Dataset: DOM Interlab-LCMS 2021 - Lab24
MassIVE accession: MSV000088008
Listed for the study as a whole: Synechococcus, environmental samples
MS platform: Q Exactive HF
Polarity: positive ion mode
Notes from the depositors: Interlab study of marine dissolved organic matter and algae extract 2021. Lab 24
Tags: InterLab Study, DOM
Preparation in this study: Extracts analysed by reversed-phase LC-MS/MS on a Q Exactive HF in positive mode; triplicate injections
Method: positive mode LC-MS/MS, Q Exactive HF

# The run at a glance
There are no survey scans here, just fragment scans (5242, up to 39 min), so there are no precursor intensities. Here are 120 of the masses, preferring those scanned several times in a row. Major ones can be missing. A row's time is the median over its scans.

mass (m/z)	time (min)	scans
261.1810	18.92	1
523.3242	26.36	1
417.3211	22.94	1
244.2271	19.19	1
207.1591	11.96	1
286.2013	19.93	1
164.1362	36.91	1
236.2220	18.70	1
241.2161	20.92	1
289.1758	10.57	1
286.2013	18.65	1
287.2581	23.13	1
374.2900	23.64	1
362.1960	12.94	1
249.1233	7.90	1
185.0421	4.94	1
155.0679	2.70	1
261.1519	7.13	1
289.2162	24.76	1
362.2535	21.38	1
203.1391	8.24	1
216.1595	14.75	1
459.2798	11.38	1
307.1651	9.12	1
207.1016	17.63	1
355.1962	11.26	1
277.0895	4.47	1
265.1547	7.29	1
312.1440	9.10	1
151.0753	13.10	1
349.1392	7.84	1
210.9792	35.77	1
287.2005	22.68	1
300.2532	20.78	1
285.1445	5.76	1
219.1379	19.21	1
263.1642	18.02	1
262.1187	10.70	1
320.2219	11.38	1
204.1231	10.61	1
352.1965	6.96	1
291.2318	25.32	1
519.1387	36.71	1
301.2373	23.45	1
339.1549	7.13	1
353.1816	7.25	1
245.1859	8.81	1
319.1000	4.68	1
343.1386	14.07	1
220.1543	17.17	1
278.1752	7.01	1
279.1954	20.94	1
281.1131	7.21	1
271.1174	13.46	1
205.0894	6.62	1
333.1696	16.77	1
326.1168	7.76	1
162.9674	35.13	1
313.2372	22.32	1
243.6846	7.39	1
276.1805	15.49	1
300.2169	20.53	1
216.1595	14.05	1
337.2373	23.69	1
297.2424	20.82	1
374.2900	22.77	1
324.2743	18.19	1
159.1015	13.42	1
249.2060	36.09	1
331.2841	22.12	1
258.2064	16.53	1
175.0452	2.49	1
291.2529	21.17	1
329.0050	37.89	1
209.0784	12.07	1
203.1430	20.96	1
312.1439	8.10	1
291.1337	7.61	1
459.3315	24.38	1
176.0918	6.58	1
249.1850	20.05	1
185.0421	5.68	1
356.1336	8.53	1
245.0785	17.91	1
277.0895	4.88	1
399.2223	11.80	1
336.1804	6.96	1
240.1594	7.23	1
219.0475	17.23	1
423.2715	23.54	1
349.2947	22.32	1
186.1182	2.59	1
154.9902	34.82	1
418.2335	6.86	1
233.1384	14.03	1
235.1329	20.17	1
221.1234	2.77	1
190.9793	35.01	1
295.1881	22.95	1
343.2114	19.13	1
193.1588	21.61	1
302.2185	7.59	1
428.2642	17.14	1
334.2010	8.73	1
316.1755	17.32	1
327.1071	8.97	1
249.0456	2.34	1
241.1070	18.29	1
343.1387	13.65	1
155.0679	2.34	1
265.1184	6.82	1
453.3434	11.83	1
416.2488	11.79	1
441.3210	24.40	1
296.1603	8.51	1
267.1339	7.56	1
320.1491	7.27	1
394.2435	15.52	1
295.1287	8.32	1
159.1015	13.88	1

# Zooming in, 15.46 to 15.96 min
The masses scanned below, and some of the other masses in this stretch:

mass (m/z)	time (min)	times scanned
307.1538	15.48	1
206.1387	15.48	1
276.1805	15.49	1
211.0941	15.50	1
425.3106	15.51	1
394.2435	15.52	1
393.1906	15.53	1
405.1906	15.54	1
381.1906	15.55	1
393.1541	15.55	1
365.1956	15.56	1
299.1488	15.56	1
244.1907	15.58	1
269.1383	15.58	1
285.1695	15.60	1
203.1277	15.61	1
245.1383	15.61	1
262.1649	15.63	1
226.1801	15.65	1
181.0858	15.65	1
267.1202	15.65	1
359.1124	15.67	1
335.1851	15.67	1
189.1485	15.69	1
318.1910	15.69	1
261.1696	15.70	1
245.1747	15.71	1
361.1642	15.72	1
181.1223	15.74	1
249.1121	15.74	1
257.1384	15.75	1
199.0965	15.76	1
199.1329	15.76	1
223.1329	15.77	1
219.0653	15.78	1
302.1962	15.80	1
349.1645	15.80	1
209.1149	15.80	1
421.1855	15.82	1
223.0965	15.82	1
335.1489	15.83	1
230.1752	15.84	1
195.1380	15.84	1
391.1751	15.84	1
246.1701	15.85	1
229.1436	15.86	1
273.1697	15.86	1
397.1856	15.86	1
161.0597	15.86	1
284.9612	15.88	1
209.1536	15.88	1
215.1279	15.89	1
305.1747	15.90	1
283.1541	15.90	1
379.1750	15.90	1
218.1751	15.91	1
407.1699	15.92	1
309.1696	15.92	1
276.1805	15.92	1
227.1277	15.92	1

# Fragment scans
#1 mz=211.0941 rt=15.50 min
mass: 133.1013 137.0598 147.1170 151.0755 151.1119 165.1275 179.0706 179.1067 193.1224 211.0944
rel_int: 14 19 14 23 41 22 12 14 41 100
Ion C9H16NaO4+, likely [M+Na]+ of C9H16O4; structure open.

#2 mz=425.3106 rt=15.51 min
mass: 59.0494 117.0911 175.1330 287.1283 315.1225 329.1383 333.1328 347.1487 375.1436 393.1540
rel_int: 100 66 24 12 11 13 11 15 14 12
Tentatively PPG (7), CC(O)COC(C)COC(C)COC(C)COC(C)COC(C)COC(C)CO (C21H44O8, [M+H]+). Confidence 0.63. Class: Organooxygen compounds.
Ranked candidates for C21H44O8 [M+H]+: PPG (7), CC(O)COC(C)COC(C)COC(C)COC(C)COC(C)COC(C)CO, p=0.63; CC(O)COCC(C)OCC(C)OCC(C)OCC(C)OCC(C)OCC(C)O, p=0.03; other, p=0.34
Peaks: 175.1330: C9H19O3+; 117.0911: C6H13O2+; 59.0494: C3H7O+

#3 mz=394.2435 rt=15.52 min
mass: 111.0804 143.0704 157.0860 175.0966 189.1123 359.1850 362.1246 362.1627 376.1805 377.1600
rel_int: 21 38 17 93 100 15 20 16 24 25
Best ion formula, uncertain: C18H36NO8+. Confidence 0.82.
Peaks: 189.1123: C9H17O4+; 175.0966: C8H15O4+; 157.0860: C8H13O3+; 143.0704: C7H11O3+; 111.0804: C7H11O+

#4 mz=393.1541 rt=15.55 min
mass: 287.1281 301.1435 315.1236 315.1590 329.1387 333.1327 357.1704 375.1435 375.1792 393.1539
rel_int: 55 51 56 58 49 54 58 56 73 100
Composition C20H25O8+; not identified further. Confidence 0.95.
Peaks: 393.1539: precursor; 375.1435: C20H23O7+ (H2O lost); 333.1327: C18H21O6+ (C2H4O2 lost); 329.1387: C19H21O5+ (CH2O2 + H2O lost); 315.1590: C19H23O4+ (CH2O4 lost); 315.1236: C18H19O5+ (C2H6O3 lost); 301.1435: C18H21O4+ (C2H4O4 lost); 287.1281: C17H19O4+

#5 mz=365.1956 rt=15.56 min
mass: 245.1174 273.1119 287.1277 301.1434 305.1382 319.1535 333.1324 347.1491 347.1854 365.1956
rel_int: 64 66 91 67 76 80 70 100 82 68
Ion C20H29O6+, likely [M+H]+ of C20H28O6; structure open. Confidence 0.90.
Peaks: 365.1956: precursor; 347.1854: C20H27O5+ (H2O lost); 319.1535: C18H23O5+ (C2H6O lost); 305.1382: C17H21O5+ (C3H8O lost); 301.1434: C18H21O4+; 287.1277: C17H19O4+; 245.1174: C15H17O3+

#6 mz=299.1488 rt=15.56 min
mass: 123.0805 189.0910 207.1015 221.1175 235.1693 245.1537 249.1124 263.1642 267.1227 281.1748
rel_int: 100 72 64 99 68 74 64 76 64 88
Ion C15H23O6+, likely [M+H]+ of C15H22O6; structure open. Confidence 0.86.
Peaks: 267.1227: C14H19O5+ (CH4O lost); 249.1124: C14H17O4+; 221.1175: C13H17O3+ (C2H6O3 lost); 207.1015: C12H15O3+ (C3H8O3 lost); 189.0910: C12H13O2+; 123.0805: C8H11O+

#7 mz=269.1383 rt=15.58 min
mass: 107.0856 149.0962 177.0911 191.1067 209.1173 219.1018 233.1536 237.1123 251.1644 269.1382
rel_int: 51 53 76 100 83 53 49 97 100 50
Ion C14H21O5+, likely [M+H]+ of C14H20O5; structure open. Confidence 0.88.
Peaks: 269.1382: precursor; 237.1123: C13H17O4+ (CH4O lost); 219.1018: C13H15O3+; 209.1173: C12H17O3+ (C2H4O2 lost); 191.1067: C12H15O2+ (C2H6O3 lost); 177.0911: C11H13O2+ (C3H8O3 lost); 149.0962: C10H13O+; 107.0856: C8H11+

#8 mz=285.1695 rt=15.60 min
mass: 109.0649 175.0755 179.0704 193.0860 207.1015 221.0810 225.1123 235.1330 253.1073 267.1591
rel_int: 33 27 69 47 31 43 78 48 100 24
Composition C15H25O5+; not identified further. This ion alone may not settle the call. Confidence 0.98.
Peaks: 267.1591: C15H23O4+ (H2O lost); 235.1330: C14H19O3+; 225.1123: C12H17O4+ (C3H8O lost); 207.1015: C12H15O3+; 109.0649: C7H9O+

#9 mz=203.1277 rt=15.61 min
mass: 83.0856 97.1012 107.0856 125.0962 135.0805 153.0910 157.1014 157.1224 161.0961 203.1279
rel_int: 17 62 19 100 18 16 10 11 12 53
[M+H]+ of C10H18O4; a weak lead is COC(=O)CCCCCCCC(=O)O or something close to it. Confidence 0.51.
Ranked candidates for C10H18O4 [M+H]+: COC(=O)CCCCCCCC(=O)O, p=0.39; Sebacic acid, O=C(O)CCCCCCCCC(=O)O, p=0.09; other, p=0.52
Peaks: 203.1279: precursor; 157.1224: C9H17O2+ (CH2O2 lost); 153.0910: C9H13O2+; 135.0805: C9H11O+; 125.0962: C8H13O+ (C2H6O3 lost); 107.0856: C8H11+; 97.1012: C7H13+; 83.0856: C6H11+

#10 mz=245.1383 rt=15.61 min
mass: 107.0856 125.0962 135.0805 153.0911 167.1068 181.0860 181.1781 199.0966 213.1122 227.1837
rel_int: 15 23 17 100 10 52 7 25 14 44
[M+H]+ of C12H20O5; a weak lead is dimethyl 4-oxodecanedioate, COC(=O)CCCCCC(=O)CCC(=O)OC or something close to it. Confidence 0.52.
Ranked candidates for C12H20O5 [M+H]+: dimethyl 4-oxodecanedioate, COC(=O)CCCCCC(=O)CCC(=O)OC, p=0.38; dimethyl 5-oxodecanedioate, COC(=O)CCCCC(=O)CCCC(=O)OC, p=0.04; dimethyl 2-(3-oxobutyl)hexanedioate, COC(=O)CCCC(CCC(C)=O)C(=O)OC, p=0.03; other, p=0.55
Peaks: 213.1122: C11H17O4+ (CH4O lost); 199.0966: C10H15O4+ (C2H6O lost); 181.0860: C10H13O3+; 167.1068: C10H15O2+ (C2H6O3 lost); 153.0911: C9H13O2+ (C3H8O3 lost); 135.0805: C9H11O+; 125.0962: C8H13O+; 107.0856: C8H11+

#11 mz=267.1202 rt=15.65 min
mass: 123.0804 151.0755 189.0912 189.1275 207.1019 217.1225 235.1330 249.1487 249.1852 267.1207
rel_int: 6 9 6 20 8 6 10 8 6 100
Best ion formula, uncertain: C12H20NaO5+.

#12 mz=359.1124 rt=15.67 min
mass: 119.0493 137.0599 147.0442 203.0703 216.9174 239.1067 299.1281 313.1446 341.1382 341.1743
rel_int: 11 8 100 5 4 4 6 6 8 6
Best ion formula, uncertain: C19H19O7+. Confidence 0.84.
Peaks: 203.0703: C12H11O3+; 147.0442: C9H7O2+; 137.0599: C8H9O2+; 119.0493: C8H7O+

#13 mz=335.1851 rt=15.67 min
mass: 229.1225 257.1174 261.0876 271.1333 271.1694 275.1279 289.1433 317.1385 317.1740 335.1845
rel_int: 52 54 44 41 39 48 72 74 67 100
Composition C19H27O5+; not identified further. Confidence 1.00.
Peaks: 335.1845: precursor; 317.1740: C19H25O4+ (H2O lost); 289.1433: C17H21O4+ (C2H6O lost); 275.1279: C16H19O4+ (C3H8O lost); 271.1694: C18H23O2+ (CH2O2 + H2O lost); 271.1333: C17H19O3+; 257.1174: C16H17O3+; 229.1225: C15H17O2+

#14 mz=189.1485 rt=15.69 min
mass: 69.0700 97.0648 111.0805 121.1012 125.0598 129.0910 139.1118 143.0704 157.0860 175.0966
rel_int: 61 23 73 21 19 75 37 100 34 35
Ion C10H21O3+, likely [M+H]+ of C10H20O3; structure open. Confidence 0.99.
Peaks: 139.1118: C9H15O+; 129.0910: C7H13O2+ (C3H8O lost); 121.1012: C9H13+; 111.0805: C7H11O+; 97.0648: C6H9O+; 69.0700: C5H9+

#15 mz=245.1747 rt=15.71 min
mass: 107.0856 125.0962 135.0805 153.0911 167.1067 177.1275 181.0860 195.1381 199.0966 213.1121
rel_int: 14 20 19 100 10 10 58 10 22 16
Ion C13H25O4+, likely [M+H]+ of C13H24O4; structure open. Much of the strong signal is not assigned to this ion.

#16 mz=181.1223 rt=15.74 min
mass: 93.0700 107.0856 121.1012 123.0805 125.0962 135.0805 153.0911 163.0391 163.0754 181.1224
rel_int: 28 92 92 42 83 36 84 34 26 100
Composition C11H17O2+; not identified further. Confidence 1.00.
Peaks: 181.1224: precursor; 153.0911: C9H13O2+ (C2H4 lost); 135.0805: C9H11O+ (C2H6O lost); 125.0962: C8H13O+ (C3H4O lost); 123.0805: C8H11O+ (C3H6O lost); 121.1012: C9H13+ (C2H4O2 lost); 107.0856: C8H11+ (C3H6O2 lost); 93.0700: C7H9+ (C4H8O2 lost)

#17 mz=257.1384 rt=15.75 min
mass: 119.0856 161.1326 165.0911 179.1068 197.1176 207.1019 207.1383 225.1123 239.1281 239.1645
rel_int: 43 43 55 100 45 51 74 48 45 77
Ion C13H21O5+, likely [M+H]+ of C13H20O5; structure open. Confidence 0.82.
Peaks: 239.1281: C13H19O4+ (H2O lost); 225.1123: C12H17O4+ (CH4O lost); 207.1019: C12H15O3+; 197.1176: C11H17O3+ (C2H4O2 lost); 179.1068: C11H15O2+ (C2H6O3 lost); 165.0911: C10H13O2+ (C3H8O3 lost); 161.1326: C12H17+ (CH4O5 lost); 119.0856: C9H11+

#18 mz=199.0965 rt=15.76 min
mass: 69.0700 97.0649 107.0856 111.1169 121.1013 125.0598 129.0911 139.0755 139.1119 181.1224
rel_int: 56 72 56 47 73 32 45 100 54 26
Composition C10H15O4+; not identified further. Confidence 1.00.
Peaks: 139.0755: C8H11O2+ (C2H4O2 lost); 129.0911: C7H13O2+ (C3H2O2 lost); 125.0598: C7H9O2+ (C3H6O2 lost); 121.1013: C9H13+ (CH2O4 lost); 111.1169: C8H15+ (C2O4 lost); 107.0856: C8H11+ (C2H4O4 lost); 97.0649: C6H9O+; 69.0700: C5H9+

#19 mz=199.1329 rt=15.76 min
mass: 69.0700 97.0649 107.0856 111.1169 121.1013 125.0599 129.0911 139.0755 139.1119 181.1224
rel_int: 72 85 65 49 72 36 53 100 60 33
Composition C11H19O3+; not identified further. Confidence 1.00.
Peaks: 181.1224: C11H17O2+ (H2O lost); 139.1119: C9H15O+ (C2H4O2 lost); 139.0755: C8H11O2+ (C3H8O lost); 129.0911: C7H13O2+ (C4H6O lost); 125.0599: C7H9O2+ (C4H10O lost); 121.1013: C9H13+ (C2H6O3 lost); 111.1169: C8H15+ (C3H4O3 lost); 107.0856: C8H11+ (C3H8O3 lost); 97.0649: C6H9O+; 69.0700: C5H9+

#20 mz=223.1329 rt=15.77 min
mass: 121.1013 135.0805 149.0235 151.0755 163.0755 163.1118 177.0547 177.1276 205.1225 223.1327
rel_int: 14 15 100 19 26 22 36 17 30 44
Ion C13H19O3+, likely [M+H]+ of C13H18O3; structure open. Confidence 0.76.
Peaks: 223.1327: precursor; 205.1225: C13H17O2+ (H2O lost); 177.1276: C12H17O+ (CH2O2 lost); 163.1118: C11H15O+ (C2H4O2 lost); 163.0755: C10H11O2+ (C3H8O lost); 151.0755: C9H11O2+ (C4H8O lost); 135.0805: C9H11O+ (C4H8O2 lost); 121.1013: C9H13+

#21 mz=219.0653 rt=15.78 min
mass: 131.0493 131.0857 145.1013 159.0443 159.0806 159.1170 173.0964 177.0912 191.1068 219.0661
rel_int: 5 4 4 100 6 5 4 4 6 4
Ion C12H11O4+, likely [M+H]+ of C12H10O4; structure open. Confidence 0.85.
Ranked candidates for C12H10O4 [M+H]+: Baldrinal, CC(=O)OCc1cocc2c(C=O)ccc1-2, p=0.10; other, p=0.90
Peaks: 219.0661: precursor; 159.0443: C10H7O2+ (C2H4O2 lost); 131.0493: C9H7O+ (C3H4O3 lost)

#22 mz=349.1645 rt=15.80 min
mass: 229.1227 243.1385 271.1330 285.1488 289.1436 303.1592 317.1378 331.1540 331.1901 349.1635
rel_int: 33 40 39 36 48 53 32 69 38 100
Composition C19H25O6+; not identified further. Confidence 1.00.
Peaks: 349.1635: precursor; 331.1540: C19H23O5+ (H2O lost); 317.1378: C18H21O5+ (CH4O lost); 303.1592: C18H23O4+ (CH2O2 lost); 289.1436: C17H21O4+ (C2H4O2 lost); 285.1488: C18H21O3+ (CH2O2 + H2O lost); 271.1330: C17H19O3+ (C2H6O3 lost); 243.1385: C16H19O2+; 229.1227: C15H17O2+

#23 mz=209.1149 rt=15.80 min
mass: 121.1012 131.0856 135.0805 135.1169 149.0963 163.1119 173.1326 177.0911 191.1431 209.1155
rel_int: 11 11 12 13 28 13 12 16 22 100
Ion C10H18NaO3+, likely [M+Na]+ of C10H18O3; structure open. Confidence 0.76.
Peaks: 209.1155: precursor; 149.0963: C10H13O+; 135.1169: C10H15+; 135.0805: C9H11O+; 131.0856: C10H11+; 121.1012: C9H13+

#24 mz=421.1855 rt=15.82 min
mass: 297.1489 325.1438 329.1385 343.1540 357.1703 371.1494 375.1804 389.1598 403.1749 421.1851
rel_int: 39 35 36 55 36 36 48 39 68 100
Ion C22H29O8+, likely [M+H]+ of C22H28O8; structure open. Confidence 0.89.
Peaks: 421.1851: precursor; 403.1749: C22H27O7+ (H2O lost); 389.1598: C21H25O7+ (CH4O lost); 375.1804: C21H27O6+ (CH2O2 lost); 371.1494: C21H23O6+; 357.1703: C21H25O5+ (CH2O2 + H2O lost); 343.1540: C20H23O5+ (C2H6O3 lost); 329.1385: C19H21O5+ (C3H8O3 lost); 325.1438: C20H21O4+; 297.1489: C19H21O3+

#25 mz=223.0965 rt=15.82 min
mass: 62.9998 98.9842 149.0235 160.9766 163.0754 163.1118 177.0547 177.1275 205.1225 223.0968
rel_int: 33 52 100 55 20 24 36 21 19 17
Ion C12H15O4+, likely [M+H]+ of C12H14O4; structure open. Confidence 0.96.
Peaks: 223.0968: precursor; 177.0547: C10H9O3+ (C2H6O lost); 163.0754: C10H11O2+ (C2H4O2 lost); 149.0235: C8H5O3+ (C4H10O lost)

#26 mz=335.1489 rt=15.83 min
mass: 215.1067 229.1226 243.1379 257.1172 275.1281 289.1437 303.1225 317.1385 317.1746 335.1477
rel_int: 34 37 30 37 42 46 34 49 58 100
Composition C18H23O6+; not identified further. Confidence 0.99.
Peaks: 335.1477: precursor; 317.1385: C18H21O5+ (H2O lost); 303.1225: C17H19O5+ (CH4O lost); 289.1437: C17H21O4+ (CH2O2 lost); 275.1281: C16H19O4+ (C2H4O2 lost); 257.1172: C16H17O3+ (C2H6O3 lost); 243.1379: C16H19O2+ (C2H4O4 lost); 229.1226: C15H17O2+; 215.1067: C14H15O2+

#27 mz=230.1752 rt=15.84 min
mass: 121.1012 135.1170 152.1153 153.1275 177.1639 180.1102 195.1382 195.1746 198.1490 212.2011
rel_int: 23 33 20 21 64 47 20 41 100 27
Composition C12H24NO3+; not identified further. Confidence 0.99.
Peaks: 198.1490: C11H20NO2+ (CH4O lost); 195.1382: C12H19O2+ (H2O + NH3 lost); 153.1275: C10H17O+ (C2H7NO2 lost); 135.1170: C10H15+; 121.1012: C9H13+

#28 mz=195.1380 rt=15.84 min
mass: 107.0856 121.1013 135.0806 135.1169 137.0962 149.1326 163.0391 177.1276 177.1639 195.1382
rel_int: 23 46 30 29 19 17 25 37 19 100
Composition C12H19O2+; not identified further. Confidence 1.00.
Peaks: 195.1382: precursor; 177.1276: C12H17O+ (H2O lost); 149.1326: C11H17+ (CH2O2 lost); 137.0962: C9H13O+ (C3H6O lost); 135.1169: C10H15+ (C2H4O2 lost); 135.0806: C9H11O+ (C3H8O lost); 121.1013: C9H13+ (C3H6O2 lost); 107.0856: C8H11+ (C4H8O2 lost)

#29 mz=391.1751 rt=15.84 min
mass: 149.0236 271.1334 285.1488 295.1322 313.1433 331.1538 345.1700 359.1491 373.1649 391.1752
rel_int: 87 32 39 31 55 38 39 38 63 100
Ion C21H27O7+, likely [M+H]+ of C21H26O7; structure open. Confidence 0.73.
Peaks: 391.1752: precursor; 373.1649: C21H25O6+ (H2O lost); 359.1491: C20H23O6+ (CH4O lost); 345.1700: C20H25O5+ (CH2O2 lost); 331.1538: C19H23O5+ (C2H4O2 lost); 313.1433: C19H21O4+ (C2H6O3 lost); 295.1322: C19H19O3+; 285.1488: C18H21O3+; 271.1334: C17H19O3+; 149.0236: C8H5O3+

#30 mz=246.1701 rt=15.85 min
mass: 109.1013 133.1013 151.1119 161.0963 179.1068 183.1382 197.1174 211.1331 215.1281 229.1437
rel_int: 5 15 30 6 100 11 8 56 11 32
Composition C12H24NO4+; not identified further. Confidence 1.00.
Peaks: 229.1437: C12H21O4+ (NH3 lost); 215.1281: C11H19O4+ (CH5N lost); 211.1331: C12H19O3+ (H2O + NH3 lost); 197.1174: C11H17O3+; 183.1382: C11H19O2+ (CH5NO2 lost); 179.1068: C11H15O2+; 161.0963: C11H13O+; 151.1119: C10H15O+; 133.1013: C10H13+; 109.1013: C8H13+

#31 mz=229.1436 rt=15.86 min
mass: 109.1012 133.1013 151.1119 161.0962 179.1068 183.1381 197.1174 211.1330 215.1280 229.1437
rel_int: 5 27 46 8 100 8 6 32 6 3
Composition C12H21O4+; not identified further. Confidence 1.00.
Peaks: 229.1437: precursor; 215.1280: C11H19O4+ (CH2 lost); 211.1330: C12H19O3+ (H2O lost); 197.1174: C11H17O3+ (CH4O lost); 183.1381: C11H19O2+ (CH2O2 lost); 179.1068: C11H15O2+; 161.0962: C11H13O+; 151.1119: C10H15O+ (C2H6O3 lost); 133.1013: C10H13+; 109.1012: C8H13+

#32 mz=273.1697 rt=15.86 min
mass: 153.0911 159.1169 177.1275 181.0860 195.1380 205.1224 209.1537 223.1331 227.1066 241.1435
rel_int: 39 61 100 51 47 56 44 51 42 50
Ion C14H25O5+, likely [M+H]+ of C14H24O5; structure open. Confidence 0.91.
Peaks: 241.1435: C13H21O4+ (CH4O lost); 223.1331: C13H19O3+; 209.1537: C13H21O2+ (CH2O2 + H2O lost); 205.1224: C13H17O2+; 195.1380: C12H19O2+ (C2H6O3 lost); 177.1275: C12H17O+; 159.1169: C12H15+; 153.0911: C9H13O2+

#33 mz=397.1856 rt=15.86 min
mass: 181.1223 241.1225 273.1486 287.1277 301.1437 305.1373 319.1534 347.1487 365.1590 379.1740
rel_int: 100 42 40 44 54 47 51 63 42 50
Ion C20H29O8+, likely [M+H]+ of C20H28O8; structure open. Confidence 0.93.
Peaks: 365.1590: C19H25O7+ (CH4O lost); 347.1487: C19H23O6+; 319.1534: C18H23O5+ (C2H6O3 lost); 301.1437: C18H21O4+; 287.1277: C17H19O4+; 273.1486: C17H21O3+; 181.1223: C11H17O2+

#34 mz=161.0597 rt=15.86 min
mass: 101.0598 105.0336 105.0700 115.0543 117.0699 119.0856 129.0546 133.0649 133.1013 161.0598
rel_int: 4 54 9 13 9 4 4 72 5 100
[M+H-H2O]+ of C10H10O3, probably 3-Benzoylpropionic acid, O=C(O)CCC(=O)c1ccccc1. Confidence 0.80.
Ranked candidates for C10H10O3 [M+H-H2O]+: 3-Benzoylpropionic acid, O=C(O)CCC(=O)c1ccccc1, p=0.80; other, p=0.20
Peaks: 161.0598: precursor; 133.0649: C9H9O+ (CO lost); 117.0699: C9H9+ (CO2 lost); 115.0543: C9H7+ (CH2O2 lost); 105.0700: C8H9+ (C2O2 lost); 105.0336: C7H5O+ benzoyl

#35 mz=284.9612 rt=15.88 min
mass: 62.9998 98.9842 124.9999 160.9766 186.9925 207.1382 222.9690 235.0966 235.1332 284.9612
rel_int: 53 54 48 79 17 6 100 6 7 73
C6H12Cl3O4P, [M+H]+: Tris(2-chloroethyl) phosphate or an isomer (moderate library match). O=P(OCCCl)(OCCCl)OCCCl. Compound class: Organic acids and derivatives > Organic phosphoric acids and derivatives.

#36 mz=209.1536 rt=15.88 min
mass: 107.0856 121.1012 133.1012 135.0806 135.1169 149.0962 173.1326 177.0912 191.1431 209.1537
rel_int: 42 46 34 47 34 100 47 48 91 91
Composition C13H21O2+; not identified further. Confidence 1.00.
Ranked candidates for C13H20O2 [M+H]+: CC(=O)C=CC12OC1(C)CCCC2(C)C, p=0.11; 3,3,5-trimethyl-4-[(E)-3-oxobut-1-enyl]cyclohexan-1-one, CC(=O)C=CC1C(C)CC(=O)CC1(C)C, p=0.03; other, p=0.86
Peaks: 209.1537: precursor; 191.1431: C13H19O+ (H2O lost); 173.1326: C13H17+ (2 H2O lost); 149.0962: C10H13O+ (C3H8O lost); 135.1169: C10H15+ (C3H6O2 lost); 135.0806: C9H11O+ (C4H10O lost); 133.1012: C10H13+ (C3H8O2 lost); 121.1012: C9H13+ (C4H8O2 lost); 107.0856: C8H11+

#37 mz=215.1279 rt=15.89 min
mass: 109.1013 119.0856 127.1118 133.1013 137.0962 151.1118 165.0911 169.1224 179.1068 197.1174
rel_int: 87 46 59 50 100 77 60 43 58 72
Ion C11H19O4+, likely [M+H]+ of C11H18O4; structure open. Confidence 0.98.
Peaks: 197.1174: C11H17O3+ (H2O lost); 179.1068: C11H15O2+ (2 H2O lost); 169.1224: C10H17O2+ (CH2O2 lost); 165.0911: C10H13O2+; 151.1118: C10H15O+ (CH2O2 + H2O lost); 137.0962: C9H13O+ (C2H6O3 lost); 133.1013: C10H13+; 127.1118: C8H15O+ (C3H4O3 lost); 119.0856: C9H11+; 109.1013: C8H13+

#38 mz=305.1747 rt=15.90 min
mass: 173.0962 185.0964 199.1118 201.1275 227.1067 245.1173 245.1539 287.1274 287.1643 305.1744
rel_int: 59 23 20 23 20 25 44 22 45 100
Composition C18H25O4+; not identified further. Confidence 1.00.
Peaks: 305.1744: precursor; 287.1643: C18H23O3+ (H2O lost); 245.1539: C16H21O2+ (C2H4O2 lost); 245.1173: C15H17O3+ (C3H8O lost); 227.1067: C15H15O2+; 201.1275: C14H17O+; 199.1118: C14H15O+; 185.0964: C13H13O+; 173.0962: C12H13O+

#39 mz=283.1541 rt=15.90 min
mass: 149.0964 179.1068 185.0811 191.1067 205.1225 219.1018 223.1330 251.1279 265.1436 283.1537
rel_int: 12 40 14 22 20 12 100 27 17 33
Ion C15H23O5+, likely [M+H]+ of C15H22O5; structure open. Confidence 0.92.
Peaks: 283.1537: precursor; 265.1436: C15H21O4+ (H2O lost); 251.1279: C14H19O4+ (CH4O lost); 223.1330: C13H19O3+ (C2H4O2 lost); 219.1018: C13H15O3+; 205.1225: C13H17O2+ (C2H6O3 lost); 191.1067: C12H15O2+ (C3H8O3 lost); 185.0811: C9H13O4+ (C6H10O lost); 179.1068: C11H15O2+; 149.0964: C10H13O+

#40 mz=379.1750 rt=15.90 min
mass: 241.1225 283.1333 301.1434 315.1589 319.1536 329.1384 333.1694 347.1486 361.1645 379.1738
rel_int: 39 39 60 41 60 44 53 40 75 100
Composition C20H27O7+; not identified further. Confidence 1.00.
Peaks: 379.1738: precursor; 361.1645: C20H25O6+ (H2O lost); 347.1486: C19H23O6+ (CH4O lost); 333.1694: C19H25O5+ (CH2O2 lost); 329.1384: C19H21O5+; 319.1536: C18H23O5+ (C2H4O2 lost); 315.1589: C19H23O4+ (CH2O2 + H2O lost); 301.1434: C18H21O4+ (C2H6O3 lost); 283.1333: C18H19O3+; 241.1225: C16H17O2+

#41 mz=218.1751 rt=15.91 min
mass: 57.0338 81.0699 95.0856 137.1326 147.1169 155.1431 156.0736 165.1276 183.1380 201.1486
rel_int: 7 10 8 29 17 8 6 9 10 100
Ion C11H24NO3+, likely [M+NH4]+ of C11H20O3; structure open. Confidence 0.95.
Peaks: 201.1486: C11H21O3+ (NH3 lost); 183.1380: C11H19O2+ (H2O + NH3 lost); 165.1276: C11H17O+ (2 H2O + NH3 lost); 155.1431: C10H19O+ (CH5NO2 lost); 147.1169: C11H15+; 137.1326: C10H17+; 95.0856: C7H11+; 81.0699: C6H9+; 57.0338: C3H5O+

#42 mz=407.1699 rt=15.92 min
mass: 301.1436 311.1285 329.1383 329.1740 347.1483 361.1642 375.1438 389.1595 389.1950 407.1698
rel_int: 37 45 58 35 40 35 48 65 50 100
Ion C21H27O8+, likely [M+H]+ of C21H26O8; structure open. Confidence 0.86.
Peaks: 407.1698: precursor; 389.1595: C21H25O7+ (H2O lost); 375.1438: C20H23O7+ (CH4O lost); 361.1642: C20H25O6+ (CH2O2 lost); 347.1483: C19H23O6+ (C2H4O2 lost); 329.1740: C20H25O4+ (CH2O4 lost); 329.1383: C19H21O5+ (C2H6O3 lost); 311.1285: C19H19O4+; 301.1436: C18H21O4+

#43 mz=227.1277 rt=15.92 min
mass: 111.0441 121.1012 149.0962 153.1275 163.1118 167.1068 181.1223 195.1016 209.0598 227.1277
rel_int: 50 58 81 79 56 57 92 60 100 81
Ion C12H19O4+, likely [M+H]+ of C12H18O4; structure open. Confidence 0.83.
Peaks: 227.1277: precursor; 195.1016: C11H15O3+ (CH4O lost); 181.1223: C11H17O2+ (CH2O2 lost); 167.1068: C10H15O2+ (C2H4O2 lost); 163.1118: C11H15O+ (CH2O2 + H2O lost); 153.1275: C10H17O+ (C2H2O3 lost); 149.0962: C10H13O+ (C2H6O3 lost); 121.1012: C9H13+; 111.0441: C6H7O2+

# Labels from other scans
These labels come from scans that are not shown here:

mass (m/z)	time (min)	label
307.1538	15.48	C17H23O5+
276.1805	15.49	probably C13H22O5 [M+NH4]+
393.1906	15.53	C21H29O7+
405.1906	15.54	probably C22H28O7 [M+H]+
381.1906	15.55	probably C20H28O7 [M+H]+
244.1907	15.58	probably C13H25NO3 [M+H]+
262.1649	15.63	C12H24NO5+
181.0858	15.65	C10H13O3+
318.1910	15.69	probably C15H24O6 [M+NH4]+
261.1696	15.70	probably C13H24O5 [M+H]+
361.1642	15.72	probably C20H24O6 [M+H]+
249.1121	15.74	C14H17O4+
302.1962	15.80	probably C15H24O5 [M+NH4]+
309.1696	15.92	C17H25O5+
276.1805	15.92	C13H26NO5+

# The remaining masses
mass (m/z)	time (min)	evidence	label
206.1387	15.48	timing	probably [M+NH4]+ of the molecule that gives 211.0941 (C9H16O4)
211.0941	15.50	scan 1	probably C9H16O4 [M+Na]+
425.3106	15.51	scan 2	tentatively PPG (7), C21H44O8 [M+H]+, usually a lab contaminant
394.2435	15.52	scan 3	tentatively C18H36NO8+
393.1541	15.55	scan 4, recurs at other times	C20H25O8+ (perhaps background, or a peak's tail)
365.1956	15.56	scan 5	probably C20H28O6 [M+H]+
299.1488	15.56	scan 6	probably C15H22O6 [M+H]+
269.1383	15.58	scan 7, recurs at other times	probably C14H20O5 [M+H]+ (perhaps background, or a peak's tail)
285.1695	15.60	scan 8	probably C15H25O5+
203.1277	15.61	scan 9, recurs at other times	tentatively COC(=O)CCCCCCCC(=O)O or an isomer, C10H18O4 [M+H]+ (perhaps background, or a peak's tail)
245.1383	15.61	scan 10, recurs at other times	tentatively dimethyl 4-oxodecanedioate or an isomer, C12H20O5 [M+H]+ (perhaps background, or a peak's tail)
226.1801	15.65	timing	probably [M+H-H2O]+ of the molecule that gives 244.1907 (C13H25NO3)
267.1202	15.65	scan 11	tentatively C12H20NaO5+
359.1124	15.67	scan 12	tentatively C19H19O7+
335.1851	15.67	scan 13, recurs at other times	C19H27O5+ (perhaps background, or a peak's tail)
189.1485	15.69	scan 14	probably C10H20O3 [M+H]+
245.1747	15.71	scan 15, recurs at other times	probably C13H24O4 [M+H]+ (the spectrum may be mixed) (perhaps background, or a peak's tail)
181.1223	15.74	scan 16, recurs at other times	C11H17O2+ (perhaps background, or a peak's tail)
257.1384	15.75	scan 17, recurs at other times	probably C13H20O5 [M+H]+ (perhaps background, or a peak's tail)
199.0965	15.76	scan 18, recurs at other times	C10H15O4+ (perhaps background, or a peak's tail)
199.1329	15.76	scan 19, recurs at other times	C11H19O3+ (perhaps background, or a peak's tail)
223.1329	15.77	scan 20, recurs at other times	probably C13H18O3 [M+H]+ (perhaps background, or a peak's tail)
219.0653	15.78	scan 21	probably C12H10O4 [M+H]+
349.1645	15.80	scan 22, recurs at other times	C19H25O6+ (perhaps background, or a peak's tail)
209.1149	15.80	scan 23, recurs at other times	probably C10H18O3 [M+Na]+ (perhaps background, or a peak's tail)
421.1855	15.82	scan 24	probably C22H28O8 [M+H]+
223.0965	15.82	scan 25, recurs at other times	probably C12H14O4 [M+H]+ (perhaps background, or a peak's tail)
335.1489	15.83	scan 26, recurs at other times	C18H23O6+ (perhaps background, or a peak's tail)
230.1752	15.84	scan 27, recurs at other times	C12H24NO3+ (perhaps background, or a peak's tail)
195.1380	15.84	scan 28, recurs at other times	C12H19O2+ (perhaps background, or a peak's tail)
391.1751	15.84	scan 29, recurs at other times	probably C21H26O7 [M+H]+ (perhaps background, or a peak's tail)
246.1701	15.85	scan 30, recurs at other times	C12H24NO4+ (perhaps background, or a peak's tail)
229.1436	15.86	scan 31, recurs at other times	C12H21O4+ (perhaps background, or a peak's tail)
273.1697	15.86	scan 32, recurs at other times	probably C14H24O5 [M+H]+ (perhaps background, or a peak's tail)
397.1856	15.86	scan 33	probably C20H28O8 [M+H]+
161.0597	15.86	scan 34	likely 3-Benzoylpropionic acid, C10H10O3 [M+H-H2O]+
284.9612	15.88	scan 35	tentatively Tris(2-chloroethyl) phosphate or an isomer, C6H12Cl3O4P [M+H]+, usually a lab contaminant
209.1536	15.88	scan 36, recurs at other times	C13H21O2+ (perhaps background, or a peak's tail)
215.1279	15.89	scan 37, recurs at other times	probably C11H18O4 [M+H]+ (perhaps background, or a peak's tail)
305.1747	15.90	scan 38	C18H25O4+
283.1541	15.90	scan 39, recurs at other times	probably C15H22O5 [M+H]+ (perhaps background, or a peak's tail)
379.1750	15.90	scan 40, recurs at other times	C20H27O7+ (perhaps background, or a peak's tail)
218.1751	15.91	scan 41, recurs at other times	probably C11H20O3 [M+NH4]+ (perhaps background, or a peak's tail)
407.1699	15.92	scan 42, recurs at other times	probably C21H26O8 [M+H]+ (perhaps background, or a peak's tail)
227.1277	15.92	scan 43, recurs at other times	probably C12H18O4 [M+H]+ (perhaps background, or a peak's tail)

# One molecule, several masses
- At 15.50 min, 2 masses probably come from one molecule, C9H16O4: 211.0941 [M+Na]+ and 206.1387 [M+NH4]+.
- At 15.58 min, 2 masses probably come from one molecule, C13H25NO3: 244.1907 [M+H]+ and 226.1801 [M+H-H2O]+.